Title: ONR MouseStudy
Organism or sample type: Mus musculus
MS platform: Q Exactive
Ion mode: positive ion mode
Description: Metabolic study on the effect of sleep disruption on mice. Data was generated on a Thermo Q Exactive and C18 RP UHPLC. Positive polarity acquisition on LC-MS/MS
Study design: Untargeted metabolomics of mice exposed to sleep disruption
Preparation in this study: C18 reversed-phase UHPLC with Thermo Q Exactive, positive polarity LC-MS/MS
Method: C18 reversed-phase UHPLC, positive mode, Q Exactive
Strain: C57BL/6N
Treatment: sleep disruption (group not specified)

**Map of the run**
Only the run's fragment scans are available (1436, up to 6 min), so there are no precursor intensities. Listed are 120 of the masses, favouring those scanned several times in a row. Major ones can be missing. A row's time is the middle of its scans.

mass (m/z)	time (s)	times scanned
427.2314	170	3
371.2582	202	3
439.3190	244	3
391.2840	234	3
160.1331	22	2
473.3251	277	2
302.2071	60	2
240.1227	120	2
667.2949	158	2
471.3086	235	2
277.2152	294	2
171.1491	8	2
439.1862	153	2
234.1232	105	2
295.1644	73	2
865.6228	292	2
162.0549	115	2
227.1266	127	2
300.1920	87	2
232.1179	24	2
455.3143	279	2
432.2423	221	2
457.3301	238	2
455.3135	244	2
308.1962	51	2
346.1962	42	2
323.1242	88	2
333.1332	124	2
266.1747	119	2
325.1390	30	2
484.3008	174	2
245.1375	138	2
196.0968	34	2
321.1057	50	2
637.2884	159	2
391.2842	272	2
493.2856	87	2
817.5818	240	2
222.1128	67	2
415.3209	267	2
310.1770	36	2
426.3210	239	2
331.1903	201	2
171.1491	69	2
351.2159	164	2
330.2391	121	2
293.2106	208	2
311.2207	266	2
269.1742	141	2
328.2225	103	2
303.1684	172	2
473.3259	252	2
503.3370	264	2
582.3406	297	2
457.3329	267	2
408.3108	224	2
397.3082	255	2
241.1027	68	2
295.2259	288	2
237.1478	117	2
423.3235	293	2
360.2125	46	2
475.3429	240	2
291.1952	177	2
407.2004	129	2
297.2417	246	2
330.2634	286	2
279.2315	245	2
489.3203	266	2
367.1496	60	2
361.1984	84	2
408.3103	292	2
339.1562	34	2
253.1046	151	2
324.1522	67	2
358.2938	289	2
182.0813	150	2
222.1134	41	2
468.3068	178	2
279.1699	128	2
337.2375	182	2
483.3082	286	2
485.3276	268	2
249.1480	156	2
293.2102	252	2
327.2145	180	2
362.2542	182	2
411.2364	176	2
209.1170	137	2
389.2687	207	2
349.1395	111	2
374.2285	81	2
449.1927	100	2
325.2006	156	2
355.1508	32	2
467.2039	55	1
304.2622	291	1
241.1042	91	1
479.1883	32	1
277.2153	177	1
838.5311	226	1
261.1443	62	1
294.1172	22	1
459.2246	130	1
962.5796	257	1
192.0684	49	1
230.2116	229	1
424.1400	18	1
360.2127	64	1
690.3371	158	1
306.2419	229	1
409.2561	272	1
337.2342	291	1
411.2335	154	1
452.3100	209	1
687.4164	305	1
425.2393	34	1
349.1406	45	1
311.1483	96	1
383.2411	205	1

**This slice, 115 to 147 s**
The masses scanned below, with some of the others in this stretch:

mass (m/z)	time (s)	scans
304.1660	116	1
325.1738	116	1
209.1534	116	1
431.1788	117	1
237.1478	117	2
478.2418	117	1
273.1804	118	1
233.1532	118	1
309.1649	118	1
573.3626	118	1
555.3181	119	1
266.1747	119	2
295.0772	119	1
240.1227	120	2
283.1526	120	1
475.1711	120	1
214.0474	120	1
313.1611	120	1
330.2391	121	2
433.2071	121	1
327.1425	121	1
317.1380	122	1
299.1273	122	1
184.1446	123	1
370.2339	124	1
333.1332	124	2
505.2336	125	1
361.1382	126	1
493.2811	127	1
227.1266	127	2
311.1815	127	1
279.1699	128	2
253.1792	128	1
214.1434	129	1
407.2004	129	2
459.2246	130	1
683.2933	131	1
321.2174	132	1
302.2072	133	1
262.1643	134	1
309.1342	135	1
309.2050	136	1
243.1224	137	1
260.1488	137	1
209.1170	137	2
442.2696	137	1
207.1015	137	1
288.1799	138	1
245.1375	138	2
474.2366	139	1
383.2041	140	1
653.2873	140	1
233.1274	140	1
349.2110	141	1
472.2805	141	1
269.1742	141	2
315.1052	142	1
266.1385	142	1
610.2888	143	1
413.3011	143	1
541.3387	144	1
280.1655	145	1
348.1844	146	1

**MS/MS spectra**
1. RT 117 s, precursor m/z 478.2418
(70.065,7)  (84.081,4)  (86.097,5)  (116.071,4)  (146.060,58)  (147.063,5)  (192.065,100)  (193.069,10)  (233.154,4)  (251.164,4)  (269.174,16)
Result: Best ion formula, uncertain: C25H36NO8+. Confidence 0.61.
Peak formulas, by exact mass:
  269.174 C15H25O4+
  192.065 C10H10NO3+
  146.060 C9H8NO+
  86.097 C5H12N+
  84.081 C5H10N+
  70.065 C4H8N+

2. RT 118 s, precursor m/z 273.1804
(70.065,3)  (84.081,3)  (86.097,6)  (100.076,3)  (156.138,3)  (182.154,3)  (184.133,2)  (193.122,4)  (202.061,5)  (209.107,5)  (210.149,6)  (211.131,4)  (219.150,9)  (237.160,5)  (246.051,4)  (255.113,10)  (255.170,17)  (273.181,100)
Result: Best ion formula, uncertain: C13H25N2O4+. This scan alone may not settle the call. Confidence 0.76.
Peak formulas, by exact mass:
  273.181 precursor
  255.170 C13H23N2O3+
  237.160 C13H21N2O2+
  219.150 C13H19N2O+
  210.149 C12H20NO2+
  193.122 C12H17O2+
  184.133 C10H18NO2+
  182.154 C11H20NO+
  156.138 C9H18NO+
  100.076 C5H10NO+
  86.097 C5H12N+
  84.081 C5H10N+
  70.065 C4H8N+

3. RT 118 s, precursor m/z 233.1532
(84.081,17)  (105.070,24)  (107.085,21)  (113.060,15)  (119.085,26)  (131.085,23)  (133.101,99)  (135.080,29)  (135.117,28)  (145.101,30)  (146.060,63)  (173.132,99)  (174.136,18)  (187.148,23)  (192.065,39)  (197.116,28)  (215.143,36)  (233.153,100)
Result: Precursor loses H2O to 215.143, CH2O2 to 187.148, C2H4O2 to 173.132. Low-mass fragments fit 173.132 C13H17+, 145.101 C11H13+, 135.117 C10H15+, 131.085 C10H11+, 119.085 C9H11+, 113.060 C6H9O2+, 107.085 C8H11+, 105.070 C8H9+, 84.081 C5H10N+. Often a marker: 84.081 (lysine or pipecolate immonium); isomers are possible.

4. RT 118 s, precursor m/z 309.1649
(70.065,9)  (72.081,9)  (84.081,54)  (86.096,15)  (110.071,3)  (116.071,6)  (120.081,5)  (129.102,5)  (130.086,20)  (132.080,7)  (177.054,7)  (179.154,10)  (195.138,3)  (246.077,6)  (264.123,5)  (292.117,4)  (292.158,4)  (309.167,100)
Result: Best ion formula, uncertain: C12H25N2O7+. The call may need more than this one scan. Confidence 0.64.
Chance of each structure for C12H24N2O7 [M+H]+:
  35% fructosyl-lysine, NC(CCCCNCC(=O)C(O)C(O)C(O)CO)C(=O)O
  65% not listed
Peak formulas, by exact mass:
  309.167 precursor
  179.154 C11H19N2+
  177.054 C10H9O3+
  132.080 C9H10N+
  130.086 C6H12NO2+
  129.102 C6H13N2O+
  120.081 C8H10N+
  116.071 C5H10NO2+
  86.096 C5H12N+
  84.081 C5H10N+
  72.081 C4H10N+
  70.065 C4H8N+

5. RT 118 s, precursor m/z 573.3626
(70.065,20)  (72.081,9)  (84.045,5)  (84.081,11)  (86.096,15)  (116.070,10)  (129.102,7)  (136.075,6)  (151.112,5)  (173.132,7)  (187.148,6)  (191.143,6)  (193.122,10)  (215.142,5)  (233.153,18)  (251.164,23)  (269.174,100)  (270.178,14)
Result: Low-mass fragments fit 173.132 C13H17+, 151.112 C10H15O+, 116.070 C5H10NO2+, 86.096 C5H12N+, 84.081 C5H10N+, 72.081 C4H10N+, 70.065 C4H8N+. Often a marker: 86.096 (leucine or isoleucine immonium), 70.065 (proline immonium); isomers are possible.

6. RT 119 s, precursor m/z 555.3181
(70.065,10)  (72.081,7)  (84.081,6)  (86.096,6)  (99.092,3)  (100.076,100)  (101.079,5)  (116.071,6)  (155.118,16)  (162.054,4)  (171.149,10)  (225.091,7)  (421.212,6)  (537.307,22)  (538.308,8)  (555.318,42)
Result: Ion C30H43N4O6+, likely [M+H]+ of C30H42N4O6; structure open. This scan alone may not settle the call. Confidence 0.87.
Peak formulas, by exact mass:
  555.318 precursor
  537.307 C30H41N4O5+
  421.212 C25H29N2O4+
  225.091 C15H13O2+
  171.149 C9H19N2O+
  162.054 C9H8NO2+
  155.118 C8H15N2O+
  116.071 C5H10NO2+
  100.076 C5H10NO+
  86.096 C5H12N+
  84.081 C5H10N+
  72.081 C4H10N+
  70.065 C4H8N+

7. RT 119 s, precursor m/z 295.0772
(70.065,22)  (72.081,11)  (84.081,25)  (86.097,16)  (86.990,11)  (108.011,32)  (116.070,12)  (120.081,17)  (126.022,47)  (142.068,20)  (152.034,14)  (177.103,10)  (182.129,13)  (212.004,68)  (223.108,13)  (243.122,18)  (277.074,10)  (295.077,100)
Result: Ion C10H19N2O4S2+, likely [M+H]+ of C10H18N2O4S2; structure open. This scan alone may not settle the call. Confidence 0.74.
Chance of each structure for C10H18N2O4S2 [M+H]+:
  34% CCC(C)C1=NC(C(=O)NCCS(=O)(=O)O)CS1
  66% not listed
Peak formulas, by exact mass:
  295.077 precursor
  212.004 C5H10NO4S2+
  177.103 C10H13N2O+
  152.034 C7H6NO3+
  142.068 C7H12NS+
  126.022 C2H8NO3S+
  120.081 C8H10N+
  116.070 C5H10NO2+
  108.011 C2H6NO2S+
  86.990 C3H3OS+
  86.097 C5H12N+
  84.081 C5H10N+
  72.081 C4H10N+
  70.065 C4H8N+

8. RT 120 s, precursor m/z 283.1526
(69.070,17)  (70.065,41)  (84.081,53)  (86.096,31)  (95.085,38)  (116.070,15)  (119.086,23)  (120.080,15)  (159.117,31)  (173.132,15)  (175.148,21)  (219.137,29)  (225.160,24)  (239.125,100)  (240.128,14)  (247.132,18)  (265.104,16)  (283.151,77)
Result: Precursor loses 2 H2O to 247.132, CH2O2 + H2O to 219.137. Low-mass fragments fit 173.132 C13H17+, 159.117 C12H15+, 120.080 C8H10N+, 119.086 C9H11+, 116.070 C5H10NO2+, 95.085 C7H11+, 86.096 C5H12N+, 84.081 C5H10N+, 70.065 C4H8N+, 69.070 C5H9+. Often a marker: 120.080 (phenylalanine immonium), 86.096 (leucine or isoleucine immonium), 84.081 (lysine or pipecolate immonium); isomers are possible.

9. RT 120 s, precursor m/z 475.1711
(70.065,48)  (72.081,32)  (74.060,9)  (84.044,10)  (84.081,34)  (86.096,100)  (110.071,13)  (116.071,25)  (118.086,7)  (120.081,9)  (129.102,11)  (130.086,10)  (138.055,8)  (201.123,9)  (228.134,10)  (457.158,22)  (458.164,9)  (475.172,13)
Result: Low-mass fragments fit 120.081 C8H10N+, 118.086 C5H12NO2+, 116.071 C5H10NO2+, 110.071 C5H8N3+, 86.096 C5H12N+, 84.081 C5H10N+, 84.044 C4H6NO+, 74.060 C3H8NO+, 72.081 C4H10N+, 70.065 C4H8N+. Often a marker: 86.096 (leucine or isoleucine immonium), 84.081 (lysine or pipecolate immonium), 70.065 (proline immonium); isomers are possible. Formula candidates: C19H28KN6O6+, score 0.20.

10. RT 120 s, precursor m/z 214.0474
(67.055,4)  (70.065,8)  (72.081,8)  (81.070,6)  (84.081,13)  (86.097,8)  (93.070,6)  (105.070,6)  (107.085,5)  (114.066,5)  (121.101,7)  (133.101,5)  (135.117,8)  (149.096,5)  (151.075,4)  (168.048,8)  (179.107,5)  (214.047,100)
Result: Best ion formula, uncertain: C10H9NNaO3+.

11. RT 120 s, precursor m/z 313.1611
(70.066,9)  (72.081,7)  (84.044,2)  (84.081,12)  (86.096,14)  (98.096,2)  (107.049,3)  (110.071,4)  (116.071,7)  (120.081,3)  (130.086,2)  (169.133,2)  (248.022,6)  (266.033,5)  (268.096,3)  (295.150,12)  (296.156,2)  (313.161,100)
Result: Precursor loses H2O to 295.150. Formula candidates: C11H25N2O8+, score 0.74. The first would be C11H24N2O8 as [M+H]+. If C11H25N2O8+: assigned product ions: 295.150 C11H23N2O7+, 169.133 C9H17N2O+, 130.086 C6H12NO2+, 120.081 C8H10N+, 116.071 C5H10NO2+, 107.049 C7H7O+, 98.096 C6H12N+, 86.096 C5H12N+, 84.081 C5H10N+, 84.044 C4H6NO+, 72.081 C4H10N+, 70.066 C4H8N+.

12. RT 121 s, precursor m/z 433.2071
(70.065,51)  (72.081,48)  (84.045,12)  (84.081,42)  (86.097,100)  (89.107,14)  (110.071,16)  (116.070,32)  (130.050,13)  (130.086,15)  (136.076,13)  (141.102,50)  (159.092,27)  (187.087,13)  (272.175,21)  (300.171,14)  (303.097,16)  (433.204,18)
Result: [M+H]+ of C21H28N4O6; a weak lead is CCC(C)C(N)C(=O)NC(Cc1c[nH]c2ccccc12)C(=O)NC(CC(=O)O)C(=O)O or something close to it. Confidence 0.52.
Chance of each structure for C21H28N4O6 [M+H]+:
  34% CCC(C)C(N)C(=O)NC(Cc1c[nH]c2ccccc12)C(=O)NC(CC(=O)O)C(=O)O
  17% CC(C)CC(N)C(=O)NC(Cc1c[nH]c2ccccc12)C(=O)NC(CC(=O)O)C(=O)O
  49% not listed
Peak formulas, by exact mass:
  433.204 precursor
  303.097 C15H15N2O5+
  300.171 C17H22N3O2+
  272.175 C16H22N3O+
  187.087 C11H11N2O+
  159.092 C10H11N2+
  141.102 C7H13N2O+
  136.076 C8H10NO+
  130.086 C6H12NO2+
  130.050 C5H8NO3+
  116.070 C5H10NO2+
  110.071 C5H8N3+
  89.107 C4H13N2+
  86.097 C5H12N+
  84.081 C5H10N+
  84.045 C4H6NO+
  72.081 C4H10N+
  70.065 C4H8N+

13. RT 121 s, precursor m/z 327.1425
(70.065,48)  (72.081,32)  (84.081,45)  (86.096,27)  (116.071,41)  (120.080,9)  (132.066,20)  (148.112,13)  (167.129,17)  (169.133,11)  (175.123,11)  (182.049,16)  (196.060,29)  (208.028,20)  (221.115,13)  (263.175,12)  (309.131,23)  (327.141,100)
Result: Formula candidates: C10H24N4O6P+, score 0.77. The first would be C10H23N4O6P as [M+H]+. If C10H24N4O6P+: assigned product ions: 309.131 C10H22N4O5P+, 169.133 C9H17N2O+, 167.129 C8H15N4+, 132.066 C5H10NO3+, 120.080 C8H10N+, 116.071 C5H10NO2+, 86.096 C5H12N+, 84.081 C5H10N+, 72.081 C4H10N+, 70.065 C4H8N+.

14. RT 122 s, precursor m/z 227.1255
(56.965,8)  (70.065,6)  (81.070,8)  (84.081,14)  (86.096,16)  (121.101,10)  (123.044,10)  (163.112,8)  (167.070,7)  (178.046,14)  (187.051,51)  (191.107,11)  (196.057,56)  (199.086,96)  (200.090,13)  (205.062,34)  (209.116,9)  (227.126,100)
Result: Low-mass fragments fit 86.096 C5H12N+, 84.081 C5H10N+, 70.065 C4H8N+. Often a marker: 86.096 (leucine or isoleucine immonium); isomers are possible.

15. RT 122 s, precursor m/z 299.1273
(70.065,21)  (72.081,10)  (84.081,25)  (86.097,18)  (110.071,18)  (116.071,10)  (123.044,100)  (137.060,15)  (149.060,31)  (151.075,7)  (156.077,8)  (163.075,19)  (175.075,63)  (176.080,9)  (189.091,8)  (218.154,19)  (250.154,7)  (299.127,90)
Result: Low-mass fragments fit 156.077 C6H10N3O2+, 116.071 C5H10NO2+, 110.071 C5H8N3+, 86.097 C5H12N+, 84.081 C5H10N+, 72.081 C4H10N+, 70.065 C4H8N+. Often a marker: 110.071 (histidine immonium), 86.097 (leucine or isoleucine immonium), 84.081 (lysine or pipecolate immonium); isomers are possible.

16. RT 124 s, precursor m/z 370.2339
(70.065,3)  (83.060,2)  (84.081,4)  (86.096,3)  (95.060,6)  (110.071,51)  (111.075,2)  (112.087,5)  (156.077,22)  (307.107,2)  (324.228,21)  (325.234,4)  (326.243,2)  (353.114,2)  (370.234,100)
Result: Level 3: related to the [M+H]+ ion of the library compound, CCCCCCCCCCCC(=O)NC(Cc1c[nH]cn1)C(=O)O, with +O2 (+31.9898 Da). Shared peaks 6, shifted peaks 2. So [M+H]+ of C18H31N3O5. The scaffold is a hypothesis.
Peak formulas, by exact mass:
  370.234 precursor
  324.228 C17H30N3O3+
  156.077 C6H10N3O2+
  112.087 C5H10N3+
  110.071 C5H8N3+
  95.060 C5H7N2+
  83.060 C4H7N2+

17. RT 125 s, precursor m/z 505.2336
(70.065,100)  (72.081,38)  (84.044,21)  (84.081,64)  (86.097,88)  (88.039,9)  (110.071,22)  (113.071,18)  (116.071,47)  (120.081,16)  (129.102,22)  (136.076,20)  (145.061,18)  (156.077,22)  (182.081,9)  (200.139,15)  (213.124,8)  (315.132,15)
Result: Low-mass fragments fit 156.077 C6H10N3O2+, 145.061 C5H9N2O3+, 120.081 C8H10N+, 116.071 C5H10NO2+, 113.071 C5H9N2O+, 110.071 C5H8N3+, 88.039 C3H6NO2+, 86.097 C5H12N+, 84.081 C5H10N+, 84.044 C4H6NO+, 72.081 C4H10N+, 70.065 C4H8N+. Often a marker: 120.081 (phenylalanine immonium), 110.071 (histidine immonium), 86.097 (leucine or isoleucine immonium); isomers are possible.

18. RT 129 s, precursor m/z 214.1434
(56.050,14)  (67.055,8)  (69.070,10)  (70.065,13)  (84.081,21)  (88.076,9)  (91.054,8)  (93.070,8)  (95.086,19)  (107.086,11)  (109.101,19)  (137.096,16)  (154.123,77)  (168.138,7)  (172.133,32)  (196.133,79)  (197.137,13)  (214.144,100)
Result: The ion is C11H20NO3+. Confidence 1.00.
Peak formulas, by exact mass:
  214.144 precursor
  196.133 C11H18NO2+
  172.133 C9H18NO2+
  168.138 C10H18NO+
  154.123 C9H16NO+
  137.096 C9H13O+
  109.101 C8H13+
  107.086 C8H11+
  95.086 C7H11+
  93.070 C7H9+
  91.054 C7H7+
  88.076 C4H10NO+
  84.081 C5H10N+
  70.065 C4H8N+
  69.070 C5H9+
  67.055 C5H7+
  56.050 C3H6N+

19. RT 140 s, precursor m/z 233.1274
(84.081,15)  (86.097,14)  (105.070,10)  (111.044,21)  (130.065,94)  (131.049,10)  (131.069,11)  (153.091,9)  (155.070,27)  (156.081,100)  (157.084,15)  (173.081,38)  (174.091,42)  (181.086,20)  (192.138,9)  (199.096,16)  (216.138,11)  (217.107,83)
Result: Best ion formula, uncertain: C13H17N2O2+. Confidence 0.62.
Chance of each structure for C13H16N2O2 [M+H]+:
  26% N-acetyl-l-tryptophanol, CC(=O)NC(CO)Cc1c[nH]c2ccccc12
  74% not listed
Peak formulas, by exact mass:
  174.091 C11H12NO+
  156.081 C11H10N+
  153.091 C9H13O2+
  131.049 C9H7O+
  130.065 C9H8N+
  111.044 C6H7O2+
  105.070 C8H9+
  86.097 C5H12N+
  84.081 C5H10N+

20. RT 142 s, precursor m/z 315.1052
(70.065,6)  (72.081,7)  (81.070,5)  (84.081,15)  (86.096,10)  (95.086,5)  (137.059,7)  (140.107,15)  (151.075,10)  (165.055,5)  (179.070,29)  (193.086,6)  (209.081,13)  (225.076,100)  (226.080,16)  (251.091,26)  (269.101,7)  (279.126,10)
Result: Low-mass fragments fit 140.107 C8H14NO+, 86.096 C5H12N+, 84.081 C5H10N+, 81.070 C6H9+, 72.081 C4H10N+, 70.065 C4H8N+. Often a marker: 84.081 (lysine or pipecolate immonium); isomers are possible.

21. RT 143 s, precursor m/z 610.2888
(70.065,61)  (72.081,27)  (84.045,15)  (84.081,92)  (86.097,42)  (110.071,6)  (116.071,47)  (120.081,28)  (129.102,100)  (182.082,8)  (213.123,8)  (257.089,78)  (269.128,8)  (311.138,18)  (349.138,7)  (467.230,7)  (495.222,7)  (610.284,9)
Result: Ion C31H40N5O8+, likely [M+H]+ of C31H39N5O8; structure open. Confidence 0.92. Class: Carboxylic acids and derivatives.
Peak formulas, by exact mass:
  610.284 precursor
  495.222 C26H31N4O6+
  349.138 C17H21N2O6+
  311.138 C18H19N2O3+
  269.128 C16H17N2O2+
  213.123 C10H17N2O3+
  182.082 C9H12NO3+
  129.102 C6H13N2O+
  120.081 C8H10N+
  116.071 C5H10NO2+
  110.071 C5H8N3+
  86.097 C5H12N+
  84.081 C5H10N+
  84.045 C4H6NO+
  72.081 C4H10N+
  70.065 C4H8N+

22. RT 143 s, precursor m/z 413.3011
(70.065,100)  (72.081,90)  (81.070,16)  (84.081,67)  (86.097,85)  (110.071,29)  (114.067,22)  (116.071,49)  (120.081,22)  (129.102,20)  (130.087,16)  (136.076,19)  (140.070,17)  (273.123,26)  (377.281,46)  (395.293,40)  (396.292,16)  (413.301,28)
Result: Ion C22H41N2O5+, likely [M+H]+ of C22H40N2O5; structure open. Confidence 0.80.
Peak formulas, by exact mass:
  413.301 precursor
  377.281 C22H37N2O3+
  140.070 C7H10NO2+
  136.076 C8H10NO+
  130.087 C6H12NO2+
  129.102 C6H13N2O+
  120.081 C8H10N+
  116.071 C5H10NO2+
  86.097 C5H12N+
  84.081 C5H10N+
  81.070 C6H9+
  72.081 C4H10N+
  70.065 C4H8N+

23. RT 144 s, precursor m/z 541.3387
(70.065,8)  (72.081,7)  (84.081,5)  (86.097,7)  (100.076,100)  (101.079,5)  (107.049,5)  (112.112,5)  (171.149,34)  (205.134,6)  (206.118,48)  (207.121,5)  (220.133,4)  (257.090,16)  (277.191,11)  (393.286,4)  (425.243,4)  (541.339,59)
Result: Ion C30H45N4O5+, likely [M+H]+ of C30H44N4O5; structure open. Confidence 0.83.
Chance of each structure for C30H44N4O5 [M+H]+:
  20% CC(=O)NCCCNCCCCN(CCCNC(=O)CCc1ccc(O)cc1)C(=O)CCc1ccc(O)cc1 (in silico)
  80% not listed
Peak formulas, by exact mass:
  541.339 precursor
  425.243 C25H33N2O4+
  393.286 C21H37N4O3+
  277.191 C16H25N2O2+
  220.133 C13H18NO2+
  206.118 C12H16NO2+
  205.134 C12H17N2O+
  171.149 C9H19N2O+
  112.112 C7H14N+
  107.049 C7H7O+
  100.076 C5H10NO+
  86.097 C5H12N+
  84.081 C5H10N+
  72.081 C4H10N+
  70.065 C4H8N+

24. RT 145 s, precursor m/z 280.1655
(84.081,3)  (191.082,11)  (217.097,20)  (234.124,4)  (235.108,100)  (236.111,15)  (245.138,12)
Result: Best ion formula, uncertain: C14H22N3O3+. Confidence 0.66.
Peak formulas, by exact mass:
  235.108 C12H15N2O3+
  217.097 C12H13N2O2+
  191.082 C10H11N2O2+

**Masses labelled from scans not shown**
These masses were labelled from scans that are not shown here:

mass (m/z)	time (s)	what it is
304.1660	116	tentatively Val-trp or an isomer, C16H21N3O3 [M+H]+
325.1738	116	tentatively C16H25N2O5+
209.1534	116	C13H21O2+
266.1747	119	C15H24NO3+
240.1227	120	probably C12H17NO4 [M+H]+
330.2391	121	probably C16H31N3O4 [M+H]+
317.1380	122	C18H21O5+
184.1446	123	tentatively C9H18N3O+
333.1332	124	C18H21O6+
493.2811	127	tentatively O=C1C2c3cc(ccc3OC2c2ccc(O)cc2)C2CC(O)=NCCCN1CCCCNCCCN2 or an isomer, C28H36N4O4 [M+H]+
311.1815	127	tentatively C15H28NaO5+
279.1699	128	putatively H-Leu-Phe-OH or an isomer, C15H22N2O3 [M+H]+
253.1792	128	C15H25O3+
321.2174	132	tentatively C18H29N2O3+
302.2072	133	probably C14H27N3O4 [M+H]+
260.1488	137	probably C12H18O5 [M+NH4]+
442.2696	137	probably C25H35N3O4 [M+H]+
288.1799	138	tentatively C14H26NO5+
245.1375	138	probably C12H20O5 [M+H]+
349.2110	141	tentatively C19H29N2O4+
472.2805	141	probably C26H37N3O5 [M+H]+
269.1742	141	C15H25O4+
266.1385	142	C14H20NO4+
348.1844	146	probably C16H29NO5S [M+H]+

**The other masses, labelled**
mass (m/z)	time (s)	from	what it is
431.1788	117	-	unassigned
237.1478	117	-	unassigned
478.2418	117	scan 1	tentatively C25H36NO8+
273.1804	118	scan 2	tentatively C13H25N2O4+
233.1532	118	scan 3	unassigned
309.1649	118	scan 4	tentatively C12H25N2O7+
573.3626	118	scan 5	unassigned
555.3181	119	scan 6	probably C30H42N4O6 [M+H]+
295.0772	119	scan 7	probably C10H18N2O4S2 [M+H]+
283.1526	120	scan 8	unassigned
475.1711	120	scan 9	unassigned
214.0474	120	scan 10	tentatively C10H9NNaO3+
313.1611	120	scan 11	unassigned
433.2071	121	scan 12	tentatively CCC(C)C(N)C(=O)NC(Cc1c[nH]c2ccccc12)C(=O)NC(CC(=O)O)C(=O)O or an isomer, C21H28N4O6 [M+H]+
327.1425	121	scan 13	unassigned
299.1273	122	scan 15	unassigned
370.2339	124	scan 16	probably C18H31N3O5 [M+H]+
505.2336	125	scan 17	unassigned
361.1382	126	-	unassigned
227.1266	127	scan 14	unassigned
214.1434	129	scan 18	C11H20NO3+
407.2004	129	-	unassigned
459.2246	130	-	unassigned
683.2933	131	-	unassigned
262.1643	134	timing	probably [M+NH4]+ of the molecule that gives 245.1375 (C12H20O5)
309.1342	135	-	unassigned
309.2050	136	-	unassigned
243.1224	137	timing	probably [M+H]+ of the molecule that gives 260.1488 (C12H18O5)
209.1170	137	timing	probably [M+H-2H2O]+ of the molecule that gives 245.1375 (C12H20O5)
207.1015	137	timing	probably [M+H-2H2O]+ of the molecule that gives 260.1488 (C12H18O5)
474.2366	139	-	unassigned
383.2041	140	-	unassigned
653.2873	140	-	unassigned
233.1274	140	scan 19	tentatively C13H17N2O2+
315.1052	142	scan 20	unassigned
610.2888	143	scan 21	probably C31H39N5O8 [M+H]+
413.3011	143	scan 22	probably C22H40N2O5 [M+H]+
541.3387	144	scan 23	probably C30H44N4O5 [M+H]+
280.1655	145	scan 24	tentatively C14H22N3O3+

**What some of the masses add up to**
- At 137 s, 3 masses probably come from one molecule, C12H18O5: 260.1488 [M+NH4]+, 243.1224 [M+H]+ and 207.1015 [M+H-2H2O]+.
- At 138 s, 3 masses probably come from one molecule, C12H20O5: 245.1375 [M+H]+, 262.1643 [M+NH4]+ and 209.1170 [M+H-2H2O]+.